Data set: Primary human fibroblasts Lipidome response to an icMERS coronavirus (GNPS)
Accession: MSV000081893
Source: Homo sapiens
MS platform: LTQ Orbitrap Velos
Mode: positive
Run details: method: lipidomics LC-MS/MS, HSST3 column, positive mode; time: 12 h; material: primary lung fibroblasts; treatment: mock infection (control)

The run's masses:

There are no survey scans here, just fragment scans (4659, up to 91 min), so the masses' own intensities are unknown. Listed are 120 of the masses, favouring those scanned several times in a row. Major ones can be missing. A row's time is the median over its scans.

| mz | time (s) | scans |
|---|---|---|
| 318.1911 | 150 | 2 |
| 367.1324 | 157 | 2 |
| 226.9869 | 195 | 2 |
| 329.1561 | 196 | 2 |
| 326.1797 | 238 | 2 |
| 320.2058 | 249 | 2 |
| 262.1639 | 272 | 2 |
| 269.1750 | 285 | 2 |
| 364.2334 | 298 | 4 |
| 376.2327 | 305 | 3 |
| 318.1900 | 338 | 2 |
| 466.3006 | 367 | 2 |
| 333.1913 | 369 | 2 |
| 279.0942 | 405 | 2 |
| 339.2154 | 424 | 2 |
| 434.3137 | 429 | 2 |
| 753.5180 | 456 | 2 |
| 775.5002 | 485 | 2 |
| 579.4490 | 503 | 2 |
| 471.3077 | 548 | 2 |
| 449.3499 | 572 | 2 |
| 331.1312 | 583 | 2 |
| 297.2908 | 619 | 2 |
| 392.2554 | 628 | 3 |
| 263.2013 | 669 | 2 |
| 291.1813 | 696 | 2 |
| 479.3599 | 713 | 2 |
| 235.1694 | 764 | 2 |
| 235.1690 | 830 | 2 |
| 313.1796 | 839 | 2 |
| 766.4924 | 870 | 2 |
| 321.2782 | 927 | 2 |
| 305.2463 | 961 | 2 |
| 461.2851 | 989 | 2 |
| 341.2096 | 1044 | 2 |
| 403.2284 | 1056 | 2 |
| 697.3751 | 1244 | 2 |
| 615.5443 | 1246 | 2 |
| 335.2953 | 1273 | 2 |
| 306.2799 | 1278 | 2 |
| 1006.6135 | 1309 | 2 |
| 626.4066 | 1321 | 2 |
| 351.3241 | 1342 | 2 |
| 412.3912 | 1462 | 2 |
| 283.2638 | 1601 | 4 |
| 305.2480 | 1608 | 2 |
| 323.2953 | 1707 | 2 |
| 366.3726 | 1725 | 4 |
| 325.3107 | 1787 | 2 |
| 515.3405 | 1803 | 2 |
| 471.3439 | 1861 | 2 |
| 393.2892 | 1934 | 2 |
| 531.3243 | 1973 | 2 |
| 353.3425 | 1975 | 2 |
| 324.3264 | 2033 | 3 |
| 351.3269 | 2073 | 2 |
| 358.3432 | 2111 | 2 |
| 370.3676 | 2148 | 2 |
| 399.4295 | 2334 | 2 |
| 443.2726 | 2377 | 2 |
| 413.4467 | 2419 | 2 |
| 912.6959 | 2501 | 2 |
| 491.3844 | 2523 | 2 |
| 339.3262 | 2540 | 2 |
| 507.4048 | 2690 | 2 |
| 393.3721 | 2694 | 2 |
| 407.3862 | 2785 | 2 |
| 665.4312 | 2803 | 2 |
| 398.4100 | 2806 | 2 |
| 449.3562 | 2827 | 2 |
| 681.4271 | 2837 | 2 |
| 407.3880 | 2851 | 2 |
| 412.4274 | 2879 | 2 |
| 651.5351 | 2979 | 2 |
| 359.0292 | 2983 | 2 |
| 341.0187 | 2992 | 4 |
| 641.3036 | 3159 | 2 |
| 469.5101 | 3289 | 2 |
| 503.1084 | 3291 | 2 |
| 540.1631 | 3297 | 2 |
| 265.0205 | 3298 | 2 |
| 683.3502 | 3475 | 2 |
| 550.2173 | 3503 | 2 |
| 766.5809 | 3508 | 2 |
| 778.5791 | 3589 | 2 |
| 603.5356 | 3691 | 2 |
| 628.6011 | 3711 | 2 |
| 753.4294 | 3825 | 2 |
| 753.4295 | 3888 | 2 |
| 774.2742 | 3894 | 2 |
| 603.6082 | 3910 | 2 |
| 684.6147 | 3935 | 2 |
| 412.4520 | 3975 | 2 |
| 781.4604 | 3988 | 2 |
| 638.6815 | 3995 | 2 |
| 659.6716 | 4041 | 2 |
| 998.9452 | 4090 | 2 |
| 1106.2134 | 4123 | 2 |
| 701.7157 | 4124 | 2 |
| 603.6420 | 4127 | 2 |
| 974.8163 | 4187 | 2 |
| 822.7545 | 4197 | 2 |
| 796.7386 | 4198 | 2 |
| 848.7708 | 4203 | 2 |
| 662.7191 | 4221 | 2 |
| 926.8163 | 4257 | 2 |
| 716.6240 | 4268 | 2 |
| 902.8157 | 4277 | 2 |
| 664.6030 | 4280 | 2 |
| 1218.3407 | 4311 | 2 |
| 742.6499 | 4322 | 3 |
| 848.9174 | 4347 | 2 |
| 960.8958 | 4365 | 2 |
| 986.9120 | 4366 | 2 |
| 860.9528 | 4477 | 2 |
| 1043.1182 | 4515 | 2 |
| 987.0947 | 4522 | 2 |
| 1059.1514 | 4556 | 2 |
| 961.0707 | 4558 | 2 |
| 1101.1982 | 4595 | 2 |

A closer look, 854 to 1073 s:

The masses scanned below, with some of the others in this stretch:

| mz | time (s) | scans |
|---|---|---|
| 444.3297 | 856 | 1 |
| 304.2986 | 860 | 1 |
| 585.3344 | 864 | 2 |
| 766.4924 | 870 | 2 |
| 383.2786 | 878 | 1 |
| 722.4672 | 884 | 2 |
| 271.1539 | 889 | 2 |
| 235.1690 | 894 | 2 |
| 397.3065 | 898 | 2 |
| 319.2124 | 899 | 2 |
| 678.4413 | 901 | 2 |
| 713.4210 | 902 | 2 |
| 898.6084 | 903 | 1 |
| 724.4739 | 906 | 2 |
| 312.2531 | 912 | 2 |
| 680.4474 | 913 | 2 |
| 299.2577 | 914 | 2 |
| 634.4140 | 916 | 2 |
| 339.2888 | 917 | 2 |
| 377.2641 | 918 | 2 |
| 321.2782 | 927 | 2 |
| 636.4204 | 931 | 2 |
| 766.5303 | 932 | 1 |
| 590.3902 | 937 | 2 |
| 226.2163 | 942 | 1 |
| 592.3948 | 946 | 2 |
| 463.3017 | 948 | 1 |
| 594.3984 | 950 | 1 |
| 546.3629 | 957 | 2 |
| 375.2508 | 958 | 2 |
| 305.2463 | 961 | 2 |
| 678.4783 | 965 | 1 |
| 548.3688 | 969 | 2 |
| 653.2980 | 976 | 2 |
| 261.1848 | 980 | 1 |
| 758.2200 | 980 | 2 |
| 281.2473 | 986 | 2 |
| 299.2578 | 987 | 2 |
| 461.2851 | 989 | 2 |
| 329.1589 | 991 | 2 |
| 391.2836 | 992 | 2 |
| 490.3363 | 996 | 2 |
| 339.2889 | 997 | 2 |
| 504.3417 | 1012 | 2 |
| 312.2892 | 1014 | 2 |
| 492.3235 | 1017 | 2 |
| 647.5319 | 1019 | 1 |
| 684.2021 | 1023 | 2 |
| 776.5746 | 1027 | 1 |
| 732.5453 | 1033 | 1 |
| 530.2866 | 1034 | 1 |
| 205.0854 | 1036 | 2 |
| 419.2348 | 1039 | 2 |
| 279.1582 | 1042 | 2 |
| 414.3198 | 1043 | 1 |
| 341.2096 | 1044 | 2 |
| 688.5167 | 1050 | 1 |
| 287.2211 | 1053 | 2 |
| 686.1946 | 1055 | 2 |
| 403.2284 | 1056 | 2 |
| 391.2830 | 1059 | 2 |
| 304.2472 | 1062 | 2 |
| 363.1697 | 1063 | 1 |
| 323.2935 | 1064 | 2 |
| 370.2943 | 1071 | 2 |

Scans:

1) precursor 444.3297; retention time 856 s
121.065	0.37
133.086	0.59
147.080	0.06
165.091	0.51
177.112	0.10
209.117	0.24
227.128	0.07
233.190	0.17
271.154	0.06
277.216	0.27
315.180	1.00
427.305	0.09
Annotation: [M+NH4]+ of C24H42O6; best candidate, uncertain: CC(C)(C)CC(C)(C)c1ccc(OCCOCCOCCOCCOCCO)cc1. Estimated probability 0.58. Class: Benzene and substituted derivatives.
Annotated peaks:
- m/z 427.305 C24H43O6+ (loss of NH3)
- m/z 315.180 C16H27O6+ (loss of C8H19N)
- m/z 271.154 C14H23O5+ (loss of C10H23NO)
- m/z 233.190 C16H25O+
- m/z 227.128 C12H19O4+
- m/z 209.117 C12H17O3+
- m/z 165.091 C10H13O2+
- m/z 147.080 C10H11O+
- m/z 121.065 C8H9O+
Possible structures for C24H42O6 [M+NH4]+ (probability):
- CC(C)(C)CC(C)(C)c1ccc(OCCOCCOCCOCCOCCO)cc1 (0.58)
- CCCCCC(C)(C)c1ccc(OCCOCCOCCOCCOCCO)cc1 (0.04)
- other (0.38)

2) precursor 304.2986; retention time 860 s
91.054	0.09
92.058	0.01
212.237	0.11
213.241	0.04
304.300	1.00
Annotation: [M]+ of C21H38N; a weak lead is Benzododecinium, CCCCCCCCCCCC[N+](C)(C)Cc1ccccc1 or something close to it. Estimated probability 0.62. Class: Benzene and substituted derivatives.
Annotated peaks:
- m/z 304.300 C21H38N+ precursor
- m/z 212.237 C14H30N+ (loss of C7H8)
- m/z 91.054 C7H7+

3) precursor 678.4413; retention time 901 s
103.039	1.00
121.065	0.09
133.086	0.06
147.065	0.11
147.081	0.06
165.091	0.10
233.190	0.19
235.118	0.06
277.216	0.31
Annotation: C34H64NO12+; most likely C34H60O12 as [M+NH4]+. No structure assigned. Estimated probability 0.99.
Annotated peaks:
- m/z 277.216 C18H29O2+
- m/z 235.118 C10H19O6+
- m/z 233.190 C16H25O+
- m/z 165.091 C10H13O2+
- m/z 147.081 C10H11O+
- m/z 147.065 C6H11O4+
- m/z 133.086 C6H13O3+
- m/z 121.065 C8H9O+
- m/z 103.039 C4H7O3+
Possible structures for C34H60O12 [M+NH4]+ (probability):
- CC(C)(C)CC(C)(C)c1ccc(OCCOCCOCCOCCOCCOCCOCCOCCOCCOCC(=O)O)cc1 (in silico) (0.14)
- CCCCCCCCc1ccc(OCCOCCOCCOCCOCCOCCOCCOCCOCCOCC(=O)O)cc1 (0.14)
- other (0.72)

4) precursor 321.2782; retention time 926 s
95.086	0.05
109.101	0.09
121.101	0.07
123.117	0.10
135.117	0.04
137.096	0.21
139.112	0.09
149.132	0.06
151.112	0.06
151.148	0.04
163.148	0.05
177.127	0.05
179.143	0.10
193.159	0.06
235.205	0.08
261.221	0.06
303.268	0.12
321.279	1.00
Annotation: C21H37O2+; most likely C21H36O2 as [M+H]+. No structure assigned. Estimated probability 0.76.
Annotated peaks:
- m/z 321.279 C21H37O2+ precursor
- m/z 303.268 C21H35O+ (loss of H2O)
- m/z 261.221 C18H29O+ (loss of C3H8O)
- m/z 235.205 C16H27O+ (loss of C5H10O)
- m/z 193.159 C13H21O+ (loss of C8H16O)
- m/z 179.143 C12H19O+ (loss of C9H18O)
- m/z 177.127 C12H17O+ (loss of C9H20O)
- m/z 163.148 C12H19+ (loss of C9H18O2)
- m/z 151.148 C11H19+ (loss of C10H18O2)
- m/z 151.112 C10H15O+ (loss of C11H22O)
- m/z 149.132 C11H17+ (loss of C10H20O2)
- m/z 139.112 C9H15O+ (loss of C12H22O)
- m/z 137.096 C9H13O+ (loss of C12H24O)
- m/z 135.117 C10H15+ (loss of C11H22O2)
- m/z 123.117 C9H15+ (loss of C12H22O2)
- m/z 121.101 C9H13+
- m/z 109.101 C8H13+
- m/z 95.086 C7H11+

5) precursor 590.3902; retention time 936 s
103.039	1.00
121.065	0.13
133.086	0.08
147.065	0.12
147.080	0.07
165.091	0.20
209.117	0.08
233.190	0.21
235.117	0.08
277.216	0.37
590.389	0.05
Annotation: C30H56NO10+; most likely C30H52O10 as [M+NH4]+. No structure assigned. Estimated probability 0.98. Class: Benzene and substituted derivatives.
Annotated peaks:
- m/z 590.389 C30H56NO10+ precursor
- m/z 277.216 C18H29O2+
- m/z 235.117 C10H19O6+
- m/z 233.190 C16H25O+
- m/z 209.117 C12H17O3+
- m/z 165.091 C10H13O2+
- m/z 147.080 C10H11O+
- m/z 147.065 C6H11O4+
- m/z 133.086 C6H13O3+
- m/z 121.065 C8H9O+
- m/z 103.039 C4H7O3+
Possible structures for C30H52O10 [M+NH4]+ (probability):
- CC(C)(C)CC(C)(C)c1ccc(OCCOCCOCCOCCOCCOCCOCCOCC(=O)O)cc1 (in silico) (0.20)
- CCCCCCCCc1ccc(OCCOCCOCCOCCOCCOCCOCCOCC(=O)O)cc1 (0.08)
- other (0.72)

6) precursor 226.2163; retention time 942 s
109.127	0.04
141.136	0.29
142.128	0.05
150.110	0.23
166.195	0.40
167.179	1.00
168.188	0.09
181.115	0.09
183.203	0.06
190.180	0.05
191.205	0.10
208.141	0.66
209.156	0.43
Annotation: Best ion formula, uncertain: C14H28NO+. Some main peaks are unassigned, so the spectrum may be mixed.

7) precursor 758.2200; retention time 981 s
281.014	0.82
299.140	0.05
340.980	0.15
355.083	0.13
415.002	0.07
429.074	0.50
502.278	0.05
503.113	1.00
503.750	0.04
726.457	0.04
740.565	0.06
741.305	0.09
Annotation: Likely siloxane background ion. This scan alone may not settle the call. Estimated probability 0.93.

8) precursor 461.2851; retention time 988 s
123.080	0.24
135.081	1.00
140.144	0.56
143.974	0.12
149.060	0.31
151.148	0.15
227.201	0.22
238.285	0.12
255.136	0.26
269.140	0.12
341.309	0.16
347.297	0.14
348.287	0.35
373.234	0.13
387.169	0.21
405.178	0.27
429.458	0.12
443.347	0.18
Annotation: Small ions: 151.148 C11H19+, 140.144 C9H18N+. Ranked ion formulas (unconfirmed): C22H41N2O8+ 0.09. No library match.

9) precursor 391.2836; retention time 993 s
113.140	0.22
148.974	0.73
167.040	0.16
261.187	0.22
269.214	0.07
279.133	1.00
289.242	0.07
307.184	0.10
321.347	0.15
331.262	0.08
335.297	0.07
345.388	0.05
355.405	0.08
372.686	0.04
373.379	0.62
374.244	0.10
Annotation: Ion formula C24H39O4+; adduct and structure open. This scan alone may not settle the call. Some main peaks are unassigned, so the spectrum may be mixed.

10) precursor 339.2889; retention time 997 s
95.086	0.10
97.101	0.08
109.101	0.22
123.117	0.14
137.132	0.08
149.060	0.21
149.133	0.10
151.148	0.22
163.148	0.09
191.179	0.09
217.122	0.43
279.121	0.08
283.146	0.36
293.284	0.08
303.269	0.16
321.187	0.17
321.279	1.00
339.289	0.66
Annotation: Ion formula C21H39O3+; adduct and structure open. Estimated probability 0.99.
Annotated peaks:
- m/z 339.289 C21H39O3+ precursor
- m/z 321.279 C21H37O2+ (loss of H2O)
- m/z 303.269 C21H35O+ (loss of 2 H2O)
- m/z 293.284 C20H37O+ (loss of CH2O2)
- m/z 191.179 C14H23+ (loss of C7H16O3)
- m/z 163.148 C12H19+ (loss of C9H20O3)
- m/z 151.148 C11H19+ (loss of C10H20O3)
- m/z 149.133 C11H17+ (loss of C10H22O3)
- m/z 137.132 C10H17+
- m/z 123.117 C9H15+
- m/z 109.101 C8H13+
- m/z 97.101 C7H13+
- m/z 95.086 C7H11+

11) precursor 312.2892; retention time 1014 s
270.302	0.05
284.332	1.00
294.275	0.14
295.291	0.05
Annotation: Best ion formula, uncertain: C19H38NO2+. Some main peaks are unassigned, so the spectrum may be mixed.

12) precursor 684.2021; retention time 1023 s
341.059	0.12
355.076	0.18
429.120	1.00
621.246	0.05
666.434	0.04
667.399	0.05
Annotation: Likely siloxane background ion. This scan alone may not settle the call. Estimated probability 0.93.

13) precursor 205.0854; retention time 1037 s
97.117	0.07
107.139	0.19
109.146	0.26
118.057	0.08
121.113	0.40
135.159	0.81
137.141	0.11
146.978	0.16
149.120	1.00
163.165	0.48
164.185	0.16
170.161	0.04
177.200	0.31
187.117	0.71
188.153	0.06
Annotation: Ion formula C12H13O3+; adduct and structure open. This scan alone may not settle the call. Some main peaks are unassigned, so the spectrum may be mixed.

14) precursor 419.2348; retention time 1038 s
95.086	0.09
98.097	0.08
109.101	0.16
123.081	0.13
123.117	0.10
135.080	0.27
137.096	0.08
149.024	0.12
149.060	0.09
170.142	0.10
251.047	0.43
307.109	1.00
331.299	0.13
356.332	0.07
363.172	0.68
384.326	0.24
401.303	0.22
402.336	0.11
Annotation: C24H36O4P+; most likely C24H35O4P as [M+H]+. No structure assigned. Estimated probability 0.89. Class: Organic phosphoric acids and derivatives. This scan alone may not settle the call.
Annotated peaks:
- m/z 363.172 C20H28O4P+ (loss of C4H8)
- m/z 307.109 C16H20O4P+ (loss of C8H16)
- m/z 251.047 C12H12O4P+ (loss of C12H24)
- m/z 137.096 C9H13O+
- m/z 135.080 C9H11O+
- m/z 123.117 C9H15+
- m/z 123.081 C8H11O+
- m/z 109.101 C8H13+
- m/z 95.086 C7H11+
Possible structures for C24H35O4P [M+H]+ (probability):
- CC(C)(C)c1ccc(OP(=O)(O)Oc2ccccc2C(C)(C)C)c(C(C)(C)C)c1 (0.18)
- CC(C)(C)c1ccc(OP(=O)(O)Oc2ccc(C(C)(C)C)cc2C(C)(C)C)cc1 (in silico) (0.04)
- other (0.78)

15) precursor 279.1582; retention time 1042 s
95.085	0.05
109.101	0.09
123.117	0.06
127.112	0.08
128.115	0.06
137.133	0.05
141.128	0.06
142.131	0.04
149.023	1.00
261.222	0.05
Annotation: C16H23O4+; most likely C16H22O4 as [M+H]+. No structure assigned. Estimated probability 0.95. Class: Benzene and substituted derivatives.
Annotated peaks:
- m/z 149.023 C8H5O3+ (loss of C8H18O)
- m/z 141.128 C9H17O+ (loss of C7H6O3)
- m/z 137.133 C10H17+ (loss of C6H6O4)
- m/z 127.112 C8H15O+ (loss of C8H8O3)
- m/z 123.117 C9H15+ (loss of C7H8O4)
- m/z 109.101 C8H13+ (loss of C8H10O4)
- m/z 95.085 C7H11+ (loss of C9H12O4)

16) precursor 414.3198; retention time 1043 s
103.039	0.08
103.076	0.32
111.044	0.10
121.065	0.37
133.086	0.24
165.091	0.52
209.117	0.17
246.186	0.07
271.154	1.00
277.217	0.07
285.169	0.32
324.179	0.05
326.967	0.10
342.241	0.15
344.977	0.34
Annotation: C23H44NO5+; most likely C23H40O5 as [M+NH4]+. No structure assigned. Estimated probability 0.93.
Annotated peaks:
- m/z 285.169 C15H25O5+ (loss of C8H19N)
- m/z 271.154 C14H23O5+ (loss of C9H21N)
- m/z 209.117 C12H17O3+
- m/z 165.091 C10H13O2+
- m/z 121.065 C8H9O+
- m/z 111.044 C6H7O2+
- m/z 103.076 C5H11O2+
- m/z 103.039 C4H7O3+
Possible structures for C23H40O5 [M+NH4]+ (probability):
- CCCCCCC(C)(C)c1ccc(OCCOCCOCCOCCO)cc1 (0.18)
- other (0.82)

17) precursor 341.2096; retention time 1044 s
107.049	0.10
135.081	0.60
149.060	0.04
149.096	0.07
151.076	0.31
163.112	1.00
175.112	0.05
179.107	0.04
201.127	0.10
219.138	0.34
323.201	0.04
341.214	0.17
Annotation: C22H29O3+; most likely C22H28O3 as [M+H]+. No structure assigned. Estimated probability 0.86.
Annotated peaks:
- m/z 341.214 C22H29O3+ precursor
- m/z 323.201 C22H27O2+ (loss of H2O)
- m/z 219.138 C14H19O2+ (loss of C8H10O)
- m/z 201.127 C14H17O+ (loss of C8H12O2)
- m/z 179.107 C11H15O2+ (loss of C11H14O)
- m/z 175.112 C12H15O+ (loss of C10H14O2)
- m/z 163.112 C11H15O+ (loss of C11H14O2)
- m/z 151.076 C9H11O2+ (loss of C13H18O)
- m/z 149.096 C10H13O+ (loss of C12H16O2)
- m/z 149.060 C9H9O2+ (loss of C13H20O)
- m/z 135.081 C9H11O+
- m/z 107.049 C7H7O+

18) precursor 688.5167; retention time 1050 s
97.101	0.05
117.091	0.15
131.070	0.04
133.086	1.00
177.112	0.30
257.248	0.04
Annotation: C34H74NO12+; most likely C34H70O12 as [M+NH4]+. No structure assigned. Estimated probability 0.99. Class: Organooxygen compounds.
Annotated peaks:
- m/z 257.248 C16H33O2+
- m/z 177.112 C8H17O4+
- m/z 133.086 C6H13O3+
- m/z 131.070 C6H11O3+
- m/z 117.091 C6H13O2+
- m/z 97.101 C7H13+
Possible structures for C34H70O12 [M+NH4]+ (probability):
- CCCCCCCCCCCCOCCOCCOCCOCCOCCOCCOCCOCCOCCOCCOCCO (0.51)
- other (0.49)

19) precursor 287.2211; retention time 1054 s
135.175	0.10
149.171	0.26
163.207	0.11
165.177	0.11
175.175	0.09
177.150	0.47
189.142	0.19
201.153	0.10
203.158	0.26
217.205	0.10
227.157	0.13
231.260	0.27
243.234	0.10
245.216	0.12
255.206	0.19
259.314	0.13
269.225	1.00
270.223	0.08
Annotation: Best ion formula, uncertain: C16H31O4+. This scan alone may not settle the call. Some main peaks are unassigned, so the spectrum may be mixed.

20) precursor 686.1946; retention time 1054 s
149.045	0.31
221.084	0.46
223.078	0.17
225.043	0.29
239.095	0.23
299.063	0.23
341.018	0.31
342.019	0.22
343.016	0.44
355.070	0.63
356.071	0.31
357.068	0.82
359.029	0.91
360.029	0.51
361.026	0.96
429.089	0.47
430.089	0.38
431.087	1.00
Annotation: Best ion formula, uncertain: C29H36NO18+. Estimated probability 0.50.
Annotated peaks:
- m/z 430.089 C21H18O10+•
- m/z 429.089 C14H21O15+
- m/z 343.016 C9H11O14+
- m/z 299.063 C9H15O11+
- m/z 239.095 C15H13NO2+•
- m/z 225.043 C13H7NO3+•
- m/z 221.084 C15H11NO+•
- m/z 149.045 C5H9O5+

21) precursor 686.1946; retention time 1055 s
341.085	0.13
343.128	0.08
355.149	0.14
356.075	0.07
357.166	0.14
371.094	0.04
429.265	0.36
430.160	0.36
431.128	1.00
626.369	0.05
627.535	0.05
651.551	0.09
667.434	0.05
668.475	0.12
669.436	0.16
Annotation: Best ion formula, uncertain: C29H36NO18+. Estimated probability 0.60.
Annotated peaks:
- m/z 430.160 C23H26O8+•
- m/z 357.166 C28H21+
- m/z 356.075 C18H14NO7+
- m/z 355.149 C28H19+
- m/z 341.085 C15H17O9+

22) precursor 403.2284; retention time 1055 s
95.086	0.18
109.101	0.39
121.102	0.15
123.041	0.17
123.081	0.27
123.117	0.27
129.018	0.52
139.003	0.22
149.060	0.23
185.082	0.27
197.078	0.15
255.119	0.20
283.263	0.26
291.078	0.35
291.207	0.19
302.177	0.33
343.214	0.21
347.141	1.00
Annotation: Small ions: 123.117 C9H15+, 121.102 C9H13+, 109.101 C8H13+, 95.086 C7H11+. Formula: undetermined. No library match.

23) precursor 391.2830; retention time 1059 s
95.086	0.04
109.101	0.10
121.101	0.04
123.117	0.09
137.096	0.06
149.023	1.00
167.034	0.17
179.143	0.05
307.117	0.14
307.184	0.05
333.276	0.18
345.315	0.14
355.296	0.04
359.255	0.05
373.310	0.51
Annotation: Best ion formula, uncertain: C24H39O4+. Estimated probability 0.68. Class: Benzene and substituted derivatives.
Annotated peaks:
- m/z 179.143 C12H19O+
- m/z 167.034 C8H7O4+
- m/z 149.023 C8H5O3+
- m/z 137.096 C9H13O+
- m/z 123.117 C9H15+
- m/z 121.101 C9H13+
- m/z 109.101 C8H13+
- m/z 95.086 C7H11+

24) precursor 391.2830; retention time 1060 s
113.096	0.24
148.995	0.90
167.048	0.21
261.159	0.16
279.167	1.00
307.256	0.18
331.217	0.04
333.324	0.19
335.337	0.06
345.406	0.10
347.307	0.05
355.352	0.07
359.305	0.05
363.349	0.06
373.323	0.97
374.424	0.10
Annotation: Best ion formula, uncertain: C24H39O4+. This scan alone may not settle the call. Some main peaks are unassigned, so the spectrum may be mixed.

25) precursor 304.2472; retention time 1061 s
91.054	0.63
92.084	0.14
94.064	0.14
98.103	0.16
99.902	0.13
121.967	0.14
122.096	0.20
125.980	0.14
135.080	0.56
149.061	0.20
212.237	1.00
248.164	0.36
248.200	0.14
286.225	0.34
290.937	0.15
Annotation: Small ions: 91.054 C7H7+. Ranked ion formulas (unconfirmed): C16H34NO4+ 0.41. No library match.

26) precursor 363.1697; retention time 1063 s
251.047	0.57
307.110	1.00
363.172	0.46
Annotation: Best ion formula, uncertain: C20H28O4P+. Estimated probability 0.54. Class: Organic phosphoric acids and derivatives.
Annotated peaks:
- m/z 363.172 C20H28O4P+ precursor
- m/z 307.110 C16H20O4P+ (loss of C4H8)
- m/z 251.047 C12H12O4P+ (loss of C8H16)
Possible structures for C20H27O4P [M+H]+ (probability):
- bis(4-tert-butylphenyl) hydrogen phosphate, CC(C)(C)c1ccc(OP(=O)(O)Oc2ccc(C(C)(C)C)cc2)cc1 (0.23)
- bis(2-tert-butylphenyl) hydrogen phosphate, CC(C)(C)c1ccccc1OP(=O)(O)Oc1ccccc1C(C)(C)C (0.08)
- other (0.69)

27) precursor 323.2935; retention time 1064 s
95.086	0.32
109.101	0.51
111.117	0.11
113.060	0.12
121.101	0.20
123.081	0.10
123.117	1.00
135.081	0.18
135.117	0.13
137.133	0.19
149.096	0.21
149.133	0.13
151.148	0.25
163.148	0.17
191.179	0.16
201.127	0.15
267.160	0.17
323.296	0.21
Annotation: Best ion formula, uncertain: C21H39O2+. Estimated probability 0.79.
Annotated peaks:
- m/z 323.296 C21H39O2+ precursor
- m/z 191.179 C14H23+ (loss of C7H16O2)
- m/z 163.148 C12H19+ (loss of C9H20O2)
- m/z 151.148 C11H19+ (loss of C10H20O2)
- m/z 149.133 C11H17+ (loss of C10H22O2)
- m/z 149.096 C10H13O+
- m/z 137.133 C10H17+ (loss of C11H22O2)
- m/z 135.117 C10H15+ (loss of C11H24O2)
- m/z 135.081 C9H11O+
- m/z 123.117 C9H15+
- m/z 123.081 C8H11O+
- m/z 121.101 C9H13+
- m/z 113.060 C6H9O2+
- m/z 111.117 C8H15+
- m/z 109.101 C8H13+
- m/z 95.086 C7H11+

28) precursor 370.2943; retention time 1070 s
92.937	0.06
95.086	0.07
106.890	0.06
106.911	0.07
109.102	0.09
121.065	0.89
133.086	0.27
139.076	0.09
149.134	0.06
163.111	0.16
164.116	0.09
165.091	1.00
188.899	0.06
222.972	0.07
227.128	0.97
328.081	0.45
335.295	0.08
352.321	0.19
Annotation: C21H40NO4+; most likely C21H36O4 as [M+NH4]+. No structure assigned. Estimated probability 0.85.
Annotated peaks:
- m/z 227.128 C12H19O4+ (loss of C9H21N)
- m/z 165.091 C10H13O2+
- m/z 163.111 C11H15O+
- m/z 139.076 C8H11O2+
- m/z 121.065 C8H9O+
- m/z 109.102 C8H13+
- m/z 95.086 C7H11+

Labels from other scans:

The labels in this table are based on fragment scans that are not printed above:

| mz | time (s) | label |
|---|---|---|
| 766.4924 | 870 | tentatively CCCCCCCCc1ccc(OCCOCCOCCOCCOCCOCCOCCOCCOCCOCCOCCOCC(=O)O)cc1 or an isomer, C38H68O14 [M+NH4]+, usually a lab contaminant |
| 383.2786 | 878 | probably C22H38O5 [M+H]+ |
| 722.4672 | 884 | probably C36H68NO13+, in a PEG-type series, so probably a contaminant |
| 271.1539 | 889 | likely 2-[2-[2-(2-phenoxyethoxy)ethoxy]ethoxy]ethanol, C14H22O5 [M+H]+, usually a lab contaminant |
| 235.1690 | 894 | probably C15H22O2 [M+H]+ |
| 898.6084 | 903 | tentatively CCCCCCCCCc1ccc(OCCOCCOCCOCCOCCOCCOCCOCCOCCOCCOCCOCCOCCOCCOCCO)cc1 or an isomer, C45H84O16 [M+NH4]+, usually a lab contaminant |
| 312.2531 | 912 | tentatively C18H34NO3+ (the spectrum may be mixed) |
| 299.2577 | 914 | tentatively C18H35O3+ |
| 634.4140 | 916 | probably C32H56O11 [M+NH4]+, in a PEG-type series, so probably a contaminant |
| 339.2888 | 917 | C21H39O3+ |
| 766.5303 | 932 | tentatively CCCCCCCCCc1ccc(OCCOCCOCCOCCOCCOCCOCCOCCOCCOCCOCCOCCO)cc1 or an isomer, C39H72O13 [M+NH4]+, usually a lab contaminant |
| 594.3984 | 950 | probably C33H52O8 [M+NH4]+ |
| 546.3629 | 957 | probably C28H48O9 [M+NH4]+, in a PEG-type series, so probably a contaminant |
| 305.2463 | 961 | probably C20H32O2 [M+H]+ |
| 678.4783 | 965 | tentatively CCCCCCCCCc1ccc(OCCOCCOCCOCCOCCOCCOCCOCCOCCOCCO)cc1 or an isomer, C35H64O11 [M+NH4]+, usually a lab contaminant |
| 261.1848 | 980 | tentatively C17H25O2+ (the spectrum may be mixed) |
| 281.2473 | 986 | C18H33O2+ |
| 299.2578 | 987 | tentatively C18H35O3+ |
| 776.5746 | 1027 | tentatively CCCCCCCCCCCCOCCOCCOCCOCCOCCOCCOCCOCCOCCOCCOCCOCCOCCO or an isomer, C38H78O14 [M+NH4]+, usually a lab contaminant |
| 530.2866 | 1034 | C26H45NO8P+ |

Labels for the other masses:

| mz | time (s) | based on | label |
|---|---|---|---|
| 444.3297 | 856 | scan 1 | tentatively CC(C)(C)CC(C)(C)c1ccc(OCCOCCOCCOCCOCCO)cc1, C24H42O6 [M+NH4]+, usually a lab contaminant |
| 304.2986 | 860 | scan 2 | tentatively Benzododecinium or an isomer, C21H38N [M]+, usually a lab contaminant |
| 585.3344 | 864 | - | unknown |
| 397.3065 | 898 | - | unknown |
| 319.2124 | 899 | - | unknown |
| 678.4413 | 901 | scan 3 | probably C34H60O12 [M+NH4]+, in a PEG-type series, so probably a contaminant |
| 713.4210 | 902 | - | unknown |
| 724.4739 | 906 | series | likely a PEG-type polymer or detergent, in a series with steps of C2H4O |
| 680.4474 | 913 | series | likely a PEG-type polymer or detergent, in a series with steps of C2H4O |
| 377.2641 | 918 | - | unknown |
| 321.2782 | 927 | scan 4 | probably C21H36O2 [M+H]+ |
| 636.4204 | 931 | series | likely a PEG-type polymer or detergent, in a series with steps of C2H4O |
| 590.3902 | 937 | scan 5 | probably C30H52O10 [M+NH4]+, in a PEG-type series, so probably a contaminant |
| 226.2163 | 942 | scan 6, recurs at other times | tentatively C14H28NO+ (the spectrum may be mixed) (perhaps background, or a peak's tail) |
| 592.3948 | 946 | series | likely a PEG-type polymer or detergent, in a series with steps of C2H4O |
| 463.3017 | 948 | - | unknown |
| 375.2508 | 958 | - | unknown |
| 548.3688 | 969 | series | likely a PEG-type polymer or detergent, in a series with steps of C2H4O |
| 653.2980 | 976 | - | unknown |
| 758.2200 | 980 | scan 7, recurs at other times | probably a siloxane background ion (perhaps background, or a peak's tail) |
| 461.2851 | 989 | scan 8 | unknown |
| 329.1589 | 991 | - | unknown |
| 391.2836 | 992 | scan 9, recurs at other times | probably C24H39O4+ (the spectrum may be mixed) (perhaps background, or a peak's tail) |
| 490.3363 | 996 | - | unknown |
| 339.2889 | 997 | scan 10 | C21H39O3+ |
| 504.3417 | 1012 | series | likely a PEG-type polymer or detergent, in a series with steps of C2H4O |
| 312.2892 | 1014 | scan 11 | tentatively C19H38NO2+ (the spectrum may be mixed) |
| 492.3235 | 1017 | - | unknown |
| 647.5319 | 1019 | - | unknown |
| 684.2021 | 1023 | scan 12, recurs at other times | probably a siloxane background ion (perhaps background, or a peak's tail) |
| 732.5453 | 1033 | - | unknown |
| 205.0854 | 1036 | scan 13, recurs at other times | probably C12H13O3+ (the spectrum may be mixed) (perhaps background, or a peak's tail) |
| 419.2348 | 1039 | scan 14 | probably C24H35O4P [M+H]+ |
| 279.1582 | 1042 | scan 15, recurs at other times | probably C16H22O4 [M+H]+ (perhaps background, or a peak's tail) |
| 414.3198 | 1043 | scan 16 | probably C23H40O5 [M+NH4]+ |
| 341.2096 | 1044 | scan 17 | probably C22H28O3 [M+H]+ |
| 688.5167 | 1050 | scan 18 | probably C34H70O12 [M+NH4]+ |
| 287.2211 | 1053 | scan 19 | tentatively C16H31O4+ (the spectrum may be mixed) |
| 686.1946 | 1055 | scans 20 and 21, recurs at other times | tentatively C29H36NO18+ (perhaps background, or a peak's tail) |
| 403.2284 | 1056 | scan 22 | unknown |
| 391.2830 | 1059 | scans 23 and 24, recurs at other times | tentatively C24H39O4+ (perhaps background, or a peak's tail) |
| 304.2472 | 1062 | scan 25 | unknown |
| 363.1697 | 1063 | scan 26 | tentatively C20H28O4P+ |
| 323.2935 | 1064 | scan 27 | tentatively C21H39O2+ |
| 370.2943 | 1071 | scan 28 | probably C21H36O4 [M+NH4]+ |